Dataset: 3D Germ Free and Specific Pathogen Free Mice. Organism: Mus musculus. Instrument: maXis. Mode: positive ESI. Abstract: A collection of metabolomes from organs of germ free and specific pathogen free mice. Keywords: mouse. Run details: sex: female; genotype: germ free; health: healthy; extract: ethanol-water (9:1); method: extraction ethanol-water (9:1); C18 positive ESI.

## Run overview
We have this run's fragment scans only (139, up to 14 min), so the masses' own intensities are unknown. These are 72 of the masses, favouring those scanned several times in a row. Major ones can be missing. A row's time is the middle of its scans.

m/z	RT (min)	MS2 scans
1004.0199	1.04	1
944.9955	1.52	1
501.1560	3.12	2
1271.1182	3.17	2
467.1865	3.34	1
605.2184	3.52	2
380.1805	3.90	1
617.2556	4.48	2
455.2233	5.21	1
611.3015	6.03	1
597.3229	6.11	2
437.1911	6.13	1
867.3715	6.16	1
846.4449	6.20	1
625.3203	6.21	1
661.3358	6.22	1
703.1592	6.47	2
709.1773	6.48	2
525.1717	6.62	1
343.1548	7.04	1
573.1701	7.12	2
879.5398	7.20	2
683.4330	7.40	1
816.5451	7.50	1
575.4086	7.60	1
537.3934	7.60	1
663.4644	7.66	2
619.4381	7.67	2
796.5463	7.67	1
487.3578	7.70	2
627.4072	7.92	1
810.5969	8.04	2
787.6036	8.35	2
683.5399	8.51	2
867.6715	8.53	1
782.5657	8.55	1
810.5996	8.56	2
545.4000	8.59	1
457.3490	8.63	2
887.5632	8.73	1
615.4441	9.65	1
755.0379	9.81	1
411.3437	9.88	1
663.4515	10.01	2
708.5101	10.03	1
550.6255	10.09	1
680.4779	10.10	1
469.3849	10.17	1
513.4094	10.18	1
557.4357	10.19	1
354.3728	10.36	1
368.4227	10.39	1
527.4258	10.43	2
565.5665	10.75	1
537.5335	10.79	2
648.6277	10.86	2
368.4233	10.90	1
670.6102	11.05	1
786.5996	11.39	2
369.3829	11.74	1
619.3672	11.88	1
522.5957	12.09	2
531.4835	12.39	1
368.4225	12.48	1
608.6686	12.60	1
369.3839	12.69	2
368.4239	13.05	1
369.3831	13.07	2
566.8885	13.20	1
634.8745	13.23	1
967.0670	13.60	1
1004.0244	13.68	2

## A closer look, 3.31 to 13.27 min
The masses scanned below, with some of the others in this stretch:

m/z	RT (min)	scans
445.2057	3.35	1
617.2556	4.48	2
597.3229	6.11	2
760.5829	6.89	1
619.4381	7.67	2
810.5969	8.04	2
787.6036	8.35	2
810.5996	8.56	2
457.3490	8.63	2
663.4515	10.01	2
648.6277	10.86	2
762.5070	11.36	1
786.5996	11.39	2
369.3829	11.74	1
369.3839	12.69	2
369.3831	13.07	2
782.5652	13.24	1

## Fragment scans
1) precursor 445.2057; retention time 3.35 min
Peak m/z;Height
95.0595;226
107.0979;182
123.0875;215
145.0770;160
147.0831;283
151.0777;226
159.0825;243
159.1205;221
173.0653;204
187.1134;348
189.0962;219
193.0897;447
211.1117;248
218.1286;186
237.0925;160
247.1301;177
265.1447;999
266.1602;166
Likely dihydrophaseic acid 4-O-glucoside, CC(C=CC1(O)C2(C)COC1(C)CC(OC1OC(CO)C(O)C(O)C1O)C2)=CC(=O)O or a close isomer (C21H32O10, [M+H]+). Some main peaks are unassigned, so the spectrum may be mixed.

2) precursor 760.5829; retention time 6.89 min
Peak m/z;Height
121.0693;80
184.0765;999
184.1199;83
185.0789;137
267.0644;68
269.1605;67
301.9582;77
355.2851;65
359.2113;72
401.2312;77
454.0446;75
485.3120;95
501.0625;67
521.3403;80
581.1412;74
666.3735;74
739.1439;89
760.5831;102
Probably PC 34:1, C42H82NO8P, as [M+H]+. Estimated probability 0.75.
Fragment ions:
  184.0765 = C12H10NO+
  355.2851 = C21H39O4+
  760.5831 = C42H83NO8P+ (precursor)

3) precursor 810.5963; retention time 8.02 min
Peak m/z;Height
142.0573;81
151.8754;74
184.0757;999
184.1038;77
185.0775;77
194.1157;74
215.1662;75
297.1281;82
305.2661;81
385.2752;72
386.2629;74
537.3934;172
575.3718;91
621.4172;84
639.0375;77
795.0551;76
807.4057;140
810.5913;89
Probably PC 38:4, C46H84NO8P, as [M+H]+. Estimated probability 0.75.
Fragment ions:
  184.0757 = C12H10NO+
  297.1281 = C22H17O+
  385.2752 = C25H37O3+
  537.3934 = C28H58O7P+
  575.3718 = C30H56O8P+
  810.5913 = C46H85NO8P+ (precursor)

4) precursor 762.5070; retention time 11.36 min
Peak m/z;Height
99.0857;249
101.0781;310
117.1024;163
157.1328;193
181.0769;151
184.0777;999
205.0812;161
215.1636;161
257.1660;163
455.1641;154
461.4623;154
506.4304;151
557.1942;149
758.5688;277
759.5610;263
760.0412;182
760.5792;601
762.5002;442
Best ion formula, uncertain: C43H73NO8P+. Some main peaks are unassigned, so the spectrum may be mixed.

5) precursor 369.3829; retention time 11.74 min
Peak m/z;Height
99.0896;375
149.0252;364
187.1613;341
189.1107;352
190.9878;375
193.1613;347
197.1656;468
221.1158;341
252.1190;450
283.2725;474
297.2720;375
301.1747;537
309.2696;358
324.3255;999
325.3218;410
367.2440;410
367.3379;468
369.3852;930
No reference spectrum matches. No confident formula. Neutral losses: C2H7N to 324.3255.

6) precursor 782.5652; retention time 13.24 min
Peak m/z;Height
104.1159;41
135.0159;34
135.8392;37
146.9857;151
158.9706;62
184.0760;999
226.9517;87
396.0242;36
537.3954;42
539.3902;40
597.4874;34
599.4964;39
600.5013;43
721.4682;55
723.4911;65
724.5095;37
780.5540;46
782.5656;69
Probably PC 36:4, C44H80NO8P, as [M+H]+. Estimated probability 0.75.
Fragment ions:
  184.0760 = C12H10NO+
  600.5013 = C38H66NO4+ (C6H15O4P lost)
  782.5656 = C44H81NO8P+ (precursor)

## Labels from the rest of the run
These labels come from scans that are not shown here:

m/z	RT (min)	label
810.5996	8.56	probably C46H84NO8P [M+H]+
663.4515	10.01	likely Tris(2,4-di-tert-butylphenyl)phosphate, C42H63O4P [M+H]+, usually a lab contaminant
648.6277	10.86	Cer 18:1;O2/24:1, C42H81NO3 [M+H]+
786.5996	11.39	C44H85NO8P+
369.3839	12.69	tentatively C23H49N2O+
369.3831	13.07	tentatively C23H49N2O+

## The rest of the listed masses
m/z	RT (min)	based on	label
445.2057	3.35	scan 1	likely dihydrophaseic acid 4-O-glucoside or an isomer, C21H32O10 [M+H]+ (the spectrum may be mixed)
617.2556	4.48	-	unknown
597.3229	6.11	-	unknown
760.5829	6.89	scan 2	likely PC 34:1, C42H82NO8P [M+H]+
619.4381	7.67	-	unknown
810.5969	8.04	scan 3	likely PC 38:4, C46H84NO8P [M+H]+
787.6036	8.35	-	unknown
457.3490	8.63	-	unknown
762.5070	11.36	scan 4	tentatively C43H73NO8P+ (the spectrum may be mixed)
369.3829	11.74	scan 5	unknown
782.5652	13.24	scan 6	likely PC 36:4, C44H80NO8P [M+H]+